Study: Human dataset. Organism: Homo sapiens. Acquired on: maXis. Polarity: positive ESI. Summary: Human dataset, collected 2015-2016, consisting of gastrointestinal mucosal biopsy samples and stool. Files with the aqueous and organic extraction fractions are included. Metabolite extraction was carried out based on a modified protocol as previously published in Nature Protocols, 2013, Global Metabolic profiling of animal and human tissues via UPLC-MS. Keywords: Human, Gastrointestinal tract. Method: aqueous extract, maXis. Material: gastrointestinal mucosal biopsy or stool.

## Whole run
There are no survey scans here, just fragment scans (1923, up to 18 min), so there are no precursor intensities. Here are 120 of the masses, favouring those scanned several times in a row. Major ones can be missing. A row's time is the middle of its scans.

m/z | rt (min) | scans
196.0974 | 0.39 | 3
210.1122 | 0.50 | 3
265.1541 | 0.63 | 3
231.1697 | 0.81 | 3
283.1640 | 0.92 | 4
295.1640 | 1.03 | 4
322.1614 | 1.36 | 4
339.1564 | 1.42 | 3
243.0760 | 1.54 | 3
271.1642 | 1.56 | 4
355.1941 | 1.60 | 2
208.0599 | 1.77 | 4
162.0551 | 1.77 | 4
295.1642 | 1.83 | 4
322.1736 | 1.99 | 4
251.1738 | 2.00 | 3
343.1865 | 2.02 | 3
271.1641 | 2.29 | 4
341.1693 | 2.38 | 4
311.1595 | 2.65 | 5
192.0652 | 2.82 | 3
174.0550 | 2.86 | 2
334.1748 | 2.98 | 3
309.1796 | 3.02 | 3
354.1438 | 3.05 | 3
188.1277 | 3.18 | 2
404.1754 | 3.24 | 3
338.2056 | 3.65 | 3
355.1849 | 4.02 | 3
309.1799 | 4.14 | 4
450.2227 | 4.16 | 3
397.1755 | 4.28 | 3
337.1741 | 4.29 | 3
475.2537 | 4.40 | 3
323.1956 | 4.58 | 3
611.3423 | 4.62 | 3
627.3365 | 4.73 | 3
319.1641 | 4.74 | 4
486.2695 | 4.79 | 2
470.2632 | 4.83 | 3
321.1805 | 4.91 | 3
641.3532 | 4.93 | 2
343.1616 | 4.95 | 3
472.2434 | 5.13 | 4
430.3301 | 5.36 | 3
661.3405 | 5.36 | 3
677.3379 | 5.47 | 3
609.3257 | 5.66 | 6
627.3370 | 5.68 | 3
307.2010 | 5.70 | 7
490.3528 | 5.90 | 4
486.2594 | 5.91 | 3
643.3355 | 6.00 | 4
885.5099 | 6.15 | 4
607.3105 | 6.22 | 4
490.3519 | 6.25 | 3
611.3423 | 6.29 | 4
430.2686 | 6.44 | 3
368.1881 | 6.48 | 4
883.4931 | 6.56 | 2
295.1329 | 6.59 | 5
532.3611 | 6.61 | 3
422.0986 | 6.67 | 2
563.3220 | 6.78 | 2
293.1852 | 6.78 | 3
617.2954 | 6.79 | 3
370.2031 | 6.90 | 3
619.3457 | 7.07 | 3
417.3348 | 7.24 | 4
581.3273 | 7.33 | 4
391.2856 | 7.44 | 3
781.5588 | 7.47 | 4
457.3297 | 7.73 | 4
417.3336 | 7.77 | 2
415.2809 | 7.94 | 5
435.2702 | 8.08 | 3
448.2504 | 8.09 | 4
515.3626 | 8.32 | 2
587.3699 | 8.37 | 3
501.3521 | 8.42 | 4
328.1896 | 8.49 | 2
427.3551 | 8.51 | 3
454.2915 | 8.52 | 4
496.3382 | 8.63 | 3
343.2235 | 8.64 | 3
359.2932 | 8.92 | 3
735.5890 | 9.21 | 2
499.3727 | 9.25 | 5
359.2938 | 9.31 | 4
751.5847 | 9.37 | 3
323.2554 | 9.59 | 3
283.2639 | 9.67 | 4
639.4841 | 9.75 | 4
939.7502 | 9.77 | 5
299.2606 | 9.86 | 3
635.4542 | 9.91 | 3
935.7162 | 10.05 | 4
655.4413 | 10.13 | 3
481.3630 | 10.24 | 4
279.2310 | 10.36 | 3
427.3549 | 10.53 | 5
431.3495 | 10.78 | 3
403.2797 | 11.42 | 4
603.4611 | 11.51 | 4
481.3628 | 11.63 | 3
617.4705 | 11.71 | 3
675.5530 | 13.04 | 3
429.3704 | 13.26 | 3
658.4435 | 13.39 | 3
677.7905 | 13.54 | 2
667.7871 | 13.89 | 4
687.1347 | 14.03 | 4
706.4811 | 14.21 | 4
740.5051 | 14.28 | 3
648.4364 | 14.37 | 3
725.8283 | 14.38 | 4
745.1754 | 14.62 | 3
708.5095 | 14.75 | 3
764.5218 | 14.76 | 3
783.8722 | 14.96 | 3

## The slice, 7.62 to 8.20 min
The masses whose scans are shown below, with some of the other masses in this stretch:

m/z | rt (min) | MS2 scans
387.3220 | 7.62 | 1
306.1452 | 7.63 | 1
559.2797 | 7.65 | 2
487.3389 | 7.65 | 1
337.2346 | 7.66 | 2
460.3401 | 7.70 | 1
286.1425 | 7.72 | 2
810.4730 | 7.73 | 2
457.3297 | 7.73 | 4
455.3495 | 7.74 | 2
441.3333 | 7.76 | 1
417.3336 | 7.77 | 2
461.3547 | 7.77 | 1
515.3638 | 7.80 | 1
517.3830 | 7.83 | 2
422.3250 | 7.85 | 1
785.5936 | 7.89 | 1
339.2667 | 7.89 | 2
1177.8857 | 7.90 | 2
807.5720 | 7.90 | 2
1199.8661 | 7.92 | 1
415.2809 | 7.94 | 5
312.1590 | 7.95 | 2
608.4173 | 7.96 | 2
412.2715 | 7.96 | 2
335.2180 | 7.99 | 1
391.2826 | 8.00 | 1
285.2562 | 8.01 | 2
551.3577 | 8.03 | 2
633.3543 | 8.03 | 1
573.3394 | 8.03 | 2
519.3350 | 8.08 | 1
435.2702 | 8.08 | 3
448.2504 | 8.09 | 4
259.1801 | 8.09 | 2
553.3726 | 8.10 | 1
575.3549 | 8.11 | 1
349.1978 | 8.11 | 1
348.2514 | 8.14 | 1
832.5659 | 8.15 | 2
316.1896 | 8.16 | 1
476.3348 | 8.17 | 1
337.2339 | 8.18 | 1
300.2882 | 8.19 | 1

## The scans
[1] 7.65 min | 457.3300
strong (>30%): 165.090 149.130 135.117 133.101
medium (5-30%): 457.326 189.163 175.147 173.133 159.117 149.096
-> Ion formula probably C29H45O4+.
Assigned peaks: 133.101: C10H13+ | 135.117: C10H15+ | 149.096: C10H13O+ | 159.117: C12H15+ | 165.090: C10H13O2+ | 173.133: C13H17+ | 189.163: C14H21+ | 457.326: precursor

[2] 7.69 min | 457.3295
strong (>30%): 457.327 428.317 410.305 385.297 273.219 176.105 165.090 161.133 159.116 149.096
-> Fragments with one fitting formula: 161.133 C12H17+, 159.116 C12H15+, 149.096 C10H13O+.

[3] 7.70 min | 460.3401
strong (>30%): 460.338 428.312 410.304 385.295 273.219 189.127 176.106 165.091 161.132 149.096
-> Ion formula probably C28H46NO4+.
Assigned peaks: 149.096: C10H13O+ | 161.132: C12H17+ | 165.091: C10H13O2+ | 176.106: C11H14NO+ | 189.127: C13H17O+ | 273.219: C19H29O+ | 385.295: C25H39NO2+• | 410.304: C27H40NO2+ | 460.338: precursor

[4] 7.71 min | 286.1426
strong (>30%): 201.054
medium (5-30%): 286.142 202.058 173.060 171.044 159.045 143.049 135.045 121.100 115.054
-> Tentative: Piperine (C17H19NO3, [M+H]+), O=C(C=CC=Cc1ccc2c(c1)OCO2)N1CCCCC1, or a close isomer.
Assigned peaks: 115.054: C9H7+ | 135.045: C8H7O2+ | 143.049: C10H7O+ | 159.045: C10H7O2+ | 171.044: C11H7O2+ | 173.060: C11H9O2+ | 201.054: C12H9O3+ (C5H11N lost) | 286.142: precursor

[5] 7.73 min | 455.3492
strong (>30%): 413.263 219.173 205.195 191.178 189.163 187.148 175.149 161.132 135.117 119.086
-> C30H47O3+; most likely C30H46O3 as [M+H]+. No structure assigned.
Assigned peaks: 119.086: C9H11+ | 135.117: C10H15+ | 161.132: C12H17+ | 175.149: C13H19+ | 187.148: C14H19+ | 189.163: C14H21+ | 191.178: C14H23+ | 205.195: C15H25+ | 219.173: C15H23O+

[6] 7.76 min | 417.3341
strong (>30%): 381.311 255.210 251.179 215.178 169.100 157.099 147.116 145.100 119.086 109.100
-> The ion is C27H45O3+. Class: Steroids and steroid derivatives.
Assigned peaks: 119.086: C9H11+ | 145.100: C11H13+ | 147.116: C11H15+ | 255.210: C19H27+

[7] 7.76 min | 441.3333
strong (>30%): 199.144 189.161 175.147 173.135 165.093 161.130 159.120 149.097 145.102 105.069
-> Ion formula probably C29H45O3+.

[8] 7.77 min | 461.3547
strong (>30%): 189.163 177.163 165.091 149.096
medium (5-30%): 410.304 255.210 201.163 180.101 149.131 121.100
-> Unknown.

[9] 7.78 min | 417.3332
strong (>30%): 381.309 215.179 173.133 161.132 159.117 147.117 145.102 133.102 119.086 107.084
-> The ion is C27H45O3+. Class: Steroids and steroid derivatives. This scan alone may not settle the call.
Assigned peaks: 119.086: C9H11+ | 133.102: C10H13+ | 145.102: C11H13+ | 147.117: C11H15+ | 159.117: C12H15+ | 161.132: C12H17+ | 173.133: C13H17+ | 215.179: C16H23+

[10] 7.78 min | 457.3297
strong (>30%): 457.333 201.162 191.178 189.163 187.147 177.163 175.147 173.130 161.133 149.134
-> The ion is C29H45O4+.
Assigned peaks: 161.133: C12H17+ | 175.147: C13H19+ | 177.163: C13H21+ | 189.163: C14H21+ | 457.333: precursor

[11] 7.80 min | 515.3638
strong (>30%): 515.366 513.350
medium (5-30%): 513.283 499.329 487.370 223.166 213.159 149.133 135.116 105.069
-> Neutral losses: CO to 487.370. Fragments with one fitting formula: 149.133 C11H17+, 135.116 C10H15+, 105.069 C8H9+.

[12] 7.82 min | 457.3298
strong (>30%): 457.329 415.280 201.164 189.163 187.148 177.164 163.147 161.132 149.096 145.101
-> Ion formula probably C29H45O4+.
Assigned peaks: 145.101: C11H13+ | 149.096: C10H13O+ | 161.132: C12H17+ | 163.147: C12H19+ | 177.164: C13H21+ | 187.148: C14H19+ | 189.163: C14H21+ | 201.164: C15H21+ | 457.329: precursor

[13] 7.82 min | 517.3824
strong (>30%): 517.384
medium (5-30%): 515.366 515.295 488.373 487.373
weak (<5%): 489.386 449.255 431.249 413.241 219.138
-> Neutral losses: CH2O to 487.373.

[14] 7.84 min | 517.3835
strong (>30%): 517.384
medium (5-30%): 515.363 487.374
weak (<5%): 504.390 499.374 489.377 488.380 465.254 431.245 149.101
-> Neutral losses: CH2O to 487.374.

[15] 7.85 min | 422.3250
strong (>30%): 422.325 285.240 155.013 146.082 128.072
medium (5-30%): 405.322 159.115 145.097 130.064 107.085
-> Ion formula probably C25H44NO4+.

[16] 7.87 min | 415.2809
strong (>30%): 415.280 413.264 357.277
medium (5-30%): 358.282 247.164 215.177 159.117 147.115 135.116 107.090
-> The ion is C24H40NaO4+. Class: Steroids and steroid derivatives.
Assigned peaks: 135.116: C10H15+ | 159.117: C12H15+ | 415.280: precursor

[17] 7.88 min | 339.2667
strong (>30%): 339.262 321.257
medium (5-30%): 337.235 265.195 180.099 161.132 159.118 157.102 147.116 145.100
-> Neutral losses: H2O to 321.257. Candidate ion formulas, none certain: C24H35O+, score 0.83. Assuming C24H35O+: fragment formulas: 321.257 C24H33+, 265.195 C20H25+, 161.132 C12H17+, 157.102 C12H13+.

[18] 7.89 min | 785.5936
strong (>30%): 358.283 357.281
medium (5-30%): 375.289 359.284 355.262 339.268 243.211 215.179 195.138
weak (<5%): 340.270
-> The ion is C48H81O8+.

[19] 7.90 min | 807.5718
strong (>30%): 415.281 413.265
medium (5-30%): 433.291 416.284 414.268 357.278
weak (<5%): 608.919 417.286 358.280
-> The ion is C48H80NaO8+. Class: Steroids and steroid derivatives.
Assigned peaks: 413.265: C24H38NaO4+

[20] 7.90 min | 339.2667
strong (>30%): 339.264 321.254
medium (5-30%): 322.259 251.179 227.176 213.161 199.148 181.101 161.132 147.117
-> Ion formula probably C24H35O+.

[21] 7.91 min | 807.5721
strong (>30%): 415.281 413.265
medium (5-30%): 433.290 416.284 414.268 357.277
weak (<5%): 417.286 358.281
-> The ion is C48H80NaO8+. Class: Steroids and steroid derivatives.
Assigned peaks: 413.265: C24H38NaO4+

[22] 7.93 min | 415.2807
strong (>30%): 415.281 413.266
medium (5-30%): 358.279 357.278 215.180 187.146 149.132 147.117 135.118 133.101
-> Formula C24H40O4, ion [M+Na]+. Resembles ChenoDeoxyCholic acid (CC(CCC(=O)O)C1CCC2C3C(O)CC4CC(O)CCC4(C)C3CCC12C) but not peak for peak; possibly an isomer. Could also be Deoxycholic acid (CC(CCC(=O)O)C1CCC2C3CCC4CC(O)CCC4(C)C3CC(O)C12C). (Lipids and lipid-like molecules > Steroids and steroid derivatives).
Assigned peaks: 133.101: C10H13+ | 147.117: C11H15+ | 149.132: C11H17+ | 215.180: C16H23+ | 415.281: precursor

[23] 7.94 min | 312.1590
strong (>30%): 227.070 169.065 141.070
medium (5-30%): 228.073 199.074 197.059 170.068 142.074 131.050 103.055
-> The ion is C19H22NO3+. Class: Benzodioxoles.
Assigned peaks: 103.055: C8H7+ | 131.050: C9H7O+ | 141.070: C11H9+ | 169.065: C12H9O+ | 197.059: C13H9O2+ | 199.074: C13H11O2+ | 227.070: C14H11O3+ (C5H11N lost)

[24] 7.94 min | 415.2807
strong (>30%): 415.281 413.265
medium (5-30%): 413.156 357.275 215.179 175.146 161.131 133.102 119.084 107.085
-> The ion is C24H40NaO4+. Class: Steroids and steroid derivatives.
Assigned peaks: 107.085: C8H11+ | 133.102: C10H13+ | 215.179: C16H23+ | 357.275: C22H38NaO2+ (C2H2O2 lost) | 415.281: precursor

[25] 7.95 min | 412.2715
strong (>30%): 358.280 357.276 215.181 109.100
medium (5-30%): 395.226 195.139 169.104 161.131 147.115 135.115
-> Unassigned.

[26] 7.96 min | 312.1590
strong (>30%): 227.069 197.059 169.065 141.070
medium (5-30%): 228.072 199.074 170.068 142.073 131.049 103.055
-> The ion is C19H22NO3+. Class: Benzodioxoles.
Assigned peaks: 103.055: C8H7+ | 131.049: C9H7O+ | 141.070: C11H9+ | 169.065: C12H9O+ | 197.059: C13H9O2+ | 199.074: C13H11O2+ | 227.069: C14H11O3+ (C5H11N lost)

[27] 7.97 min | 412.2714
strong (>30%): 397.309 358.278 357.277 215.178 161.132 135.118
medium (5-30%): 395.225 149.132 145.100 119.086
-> Fragments with one fitting formula: 161.132 C12H17+, 119.086 C9H11+.

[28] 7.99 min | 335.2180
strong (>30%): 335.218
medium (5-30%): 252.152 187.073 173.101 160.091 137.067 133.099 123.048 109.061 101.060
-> Ion formula probably C18H32NaO4+.

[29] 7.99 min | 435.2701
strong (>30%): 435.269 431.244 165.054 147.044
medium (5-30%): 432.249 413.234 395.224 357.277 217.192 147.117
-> Tentatively CC(=CC(C)CC(CO)CC(C)CC(C)C(C)O)C=C(CC(C)C(=O)O)C(=O)O or a related isomer (C23H40O6, [M+Na]+). This scan alone may not settle the call.
Possible structures for C23H40O6 [M+Na]+ (probability): CC(=CC(C)CC(CO)CC(C)CC(C)C(C)O)C=C(CC(C)C(=O)O)C(=O)O (27%) | not listed (73%)
Assigned peaks: 147.044: C9H7O2+ | 147.117: C11H15+ | 165.054: C9H9O3+ | 357.277: C22H38NaO2+ (CH2O4 lost) | 435.269: precursor

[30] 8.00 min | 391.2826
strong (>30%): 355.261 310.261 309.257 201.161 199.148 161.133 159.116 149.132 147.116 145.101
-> C24H38O4, [M+H]+: 12-Ketolithocholic acid or an isomer (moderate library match). CC(CCC(=O)O)C1CCC2C3CCC4CC(O)CCC4(C)C3CC(=O)C12C. Compound class: Lipids and lipid-like molecules / Steroids and steroid derivatives.
Assigned peaks: 145.101: C11H13+ | 147.116: C11H15+ | 149.132: C11H17+ | 159.116: C12H15+ | 161.133: C12H17+ | 199.148: C15H19+ | 309.257: C23H33+ | 355.261: C24H35O2+ (2 H2O lost)

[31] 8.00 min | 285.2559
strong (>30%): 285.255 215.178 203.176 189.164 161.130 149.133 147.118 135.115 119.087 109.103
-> Fragments with one fitting formula: 149.133 C11H17+.

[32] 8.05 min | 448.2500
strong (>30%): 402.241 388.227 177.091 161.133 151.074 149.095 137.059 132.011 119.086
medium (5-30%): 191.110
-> Ion formula probably C25H38NO4S+. This scan alone may not settle the call.
Assigned peaks: 119.086: C9H11+ | 132.011: C4H6NO2S+ | 137.059: C8H9O2+ | 149.095: C10H13O+ | 161.133: C12H17+ | 177.091: C11H13O2+ | 191.110: C9H19O2S+

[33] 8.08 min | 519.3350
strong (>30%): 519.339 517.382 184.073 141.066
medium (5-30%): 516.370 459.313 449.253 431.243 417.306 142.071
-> Fragments with one fitting formula: 141.066 C6H9N2O2+.

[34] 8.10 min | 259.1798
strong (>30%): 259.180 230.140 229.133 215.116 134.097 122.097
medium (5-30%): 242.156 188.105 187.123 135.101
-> Ion formula probably C16H23N2O+.
Possible structures for C16H22N2O [M+H]+ (probability): CCC1=C(C)C(=O)NC1=Cc1[nH]c(C)c(CC)c1C (17%) | CCC1=C(C)C(=Cc2[nH]cc(CC)c2CC)NC1=O (3%) | not listed (80%)
Assigned peaks: 122.097: C8H12N+ | 134.097: C9H12N+ | 187.123: C12H15N2+ (C4H8O lost) | 215.116: C13H15N2O+ (C3H8 lost) | 229.133: C14H17N2O+ (C2H6 lost) | 230.140: C14H18N2O+• | 259.180: precursor

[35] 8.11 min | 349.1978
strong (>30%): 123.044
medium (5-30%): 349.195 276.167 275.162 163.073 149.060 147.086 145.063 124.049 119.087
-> Fragments with one fitting formula: 123.044 C7H7O2+.

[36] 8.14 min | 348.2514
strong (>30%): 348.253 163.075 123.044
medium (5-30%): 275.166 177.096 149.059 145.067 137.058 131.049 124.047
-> The ion is C21H34NO3+.
Assigned peaks: 123.044: C7H7O2+ | 131.049: C9H7O+ | 149.059: C9H9O2+ | 163.075: C10H11O2+ | 275.166: C17H23O3+ (C4H11N lost) | 348.253: precursor

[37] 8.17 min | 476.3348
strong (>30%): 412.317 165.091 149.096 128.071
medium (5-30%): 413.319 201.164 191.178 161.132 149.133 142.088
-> Ion formula probably C28H46NO5+.
Assigned peaks: 128.071: C6H10NO2+ | 149.096: C10H13O+ | 149.133: C11H17+ | 161.132: C12H17+ | 165.091: C10H13O2+ | 201.164: C15H21+

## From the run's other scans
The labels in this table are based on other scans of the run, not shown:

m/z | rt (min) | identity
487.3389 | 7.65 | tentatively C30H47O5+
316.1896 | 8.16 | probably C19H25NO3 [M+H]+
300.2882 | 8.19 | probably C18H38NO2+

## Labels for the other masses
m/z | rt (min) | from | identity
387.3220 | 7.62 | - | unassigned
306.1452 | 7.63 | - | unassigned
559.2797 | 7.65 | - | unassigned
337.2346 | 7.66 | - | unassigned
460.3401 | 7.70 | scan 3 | tentatively C28H46NO4+
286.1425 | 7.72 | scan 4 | tentatively Piperine or an isomer, C17H19NO3 [M+H]+
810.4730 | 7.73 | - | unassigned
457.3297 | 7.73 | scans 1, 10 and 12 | tentatively C29H45O4+
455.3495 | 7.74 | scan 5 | probably C30H46O3 [M+H]+
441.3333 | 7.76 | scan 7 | tentatively C29H45O3+
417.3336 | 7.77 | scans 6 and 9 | C27H45O3+
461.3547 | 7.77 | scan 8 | unassigned
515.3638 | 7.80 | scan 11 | unassigned
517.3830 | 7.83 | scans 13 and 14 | unassigned
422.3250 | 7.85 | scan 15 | tentatively C25H44NO4+
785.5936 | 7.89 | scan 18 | probably C48H81O8+
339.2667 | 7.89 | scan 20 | tentatively C24H35O+
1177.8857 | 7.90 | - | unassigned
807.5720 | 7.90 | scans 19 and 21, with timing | probably [2M+Na]+ of the molecule that gives 415.2809 (tentatively ChenoDeoxyCholic acid or an isomer)
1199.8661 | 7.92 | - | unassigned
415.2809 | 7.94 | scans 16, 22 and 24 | tentatively ChenoDeoxyCholic acid or an isomer, C24H40O4 [M+Na]+
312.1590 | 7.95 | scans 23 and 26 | C19H22NO3+
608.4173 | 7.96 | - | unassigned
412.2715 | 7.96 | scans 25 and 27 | unassigned
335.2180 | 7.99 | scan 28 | tentatively C18H32NaO4+
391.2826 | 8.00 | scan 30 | tentatively 12-Ketolithocholic acid or an isomer, C24H38O4 [M+H]+
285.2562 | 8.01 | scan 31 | unassigned
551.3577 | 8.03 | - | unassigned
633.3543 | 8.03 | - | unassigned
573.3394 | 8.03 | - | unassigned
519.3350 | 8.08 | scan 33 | unassigned
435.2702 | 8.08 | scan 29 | tentatively CC(=CC(C)CC(CO)CC(C)CC(C)C(C)O)C=C(CC(C)C(=O)O)C(=O)O or an isomer, C23H40O6 [M+Na]+
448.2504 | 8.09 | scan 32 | tentatively C25H38NO4S+
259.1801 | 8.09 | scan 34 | tentatively C16H23N2O+
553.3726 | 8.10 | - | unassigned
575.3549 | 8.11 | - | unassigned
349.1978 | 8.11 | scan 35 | unassigned
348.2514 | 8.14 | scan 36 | C21H34NO3+
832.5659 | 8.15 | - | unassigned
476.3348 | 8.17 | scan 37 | tentatively C28H46NO5+
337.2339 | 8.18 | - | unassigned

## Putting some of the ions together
- At 7.94 min, 2 masses probably come from one molecule, tentatively ChenoDeoxyCholic acid or an isomer (C24H40O4): 415.2809 [M+Na]+ and 807.5720 [2M+Na]+.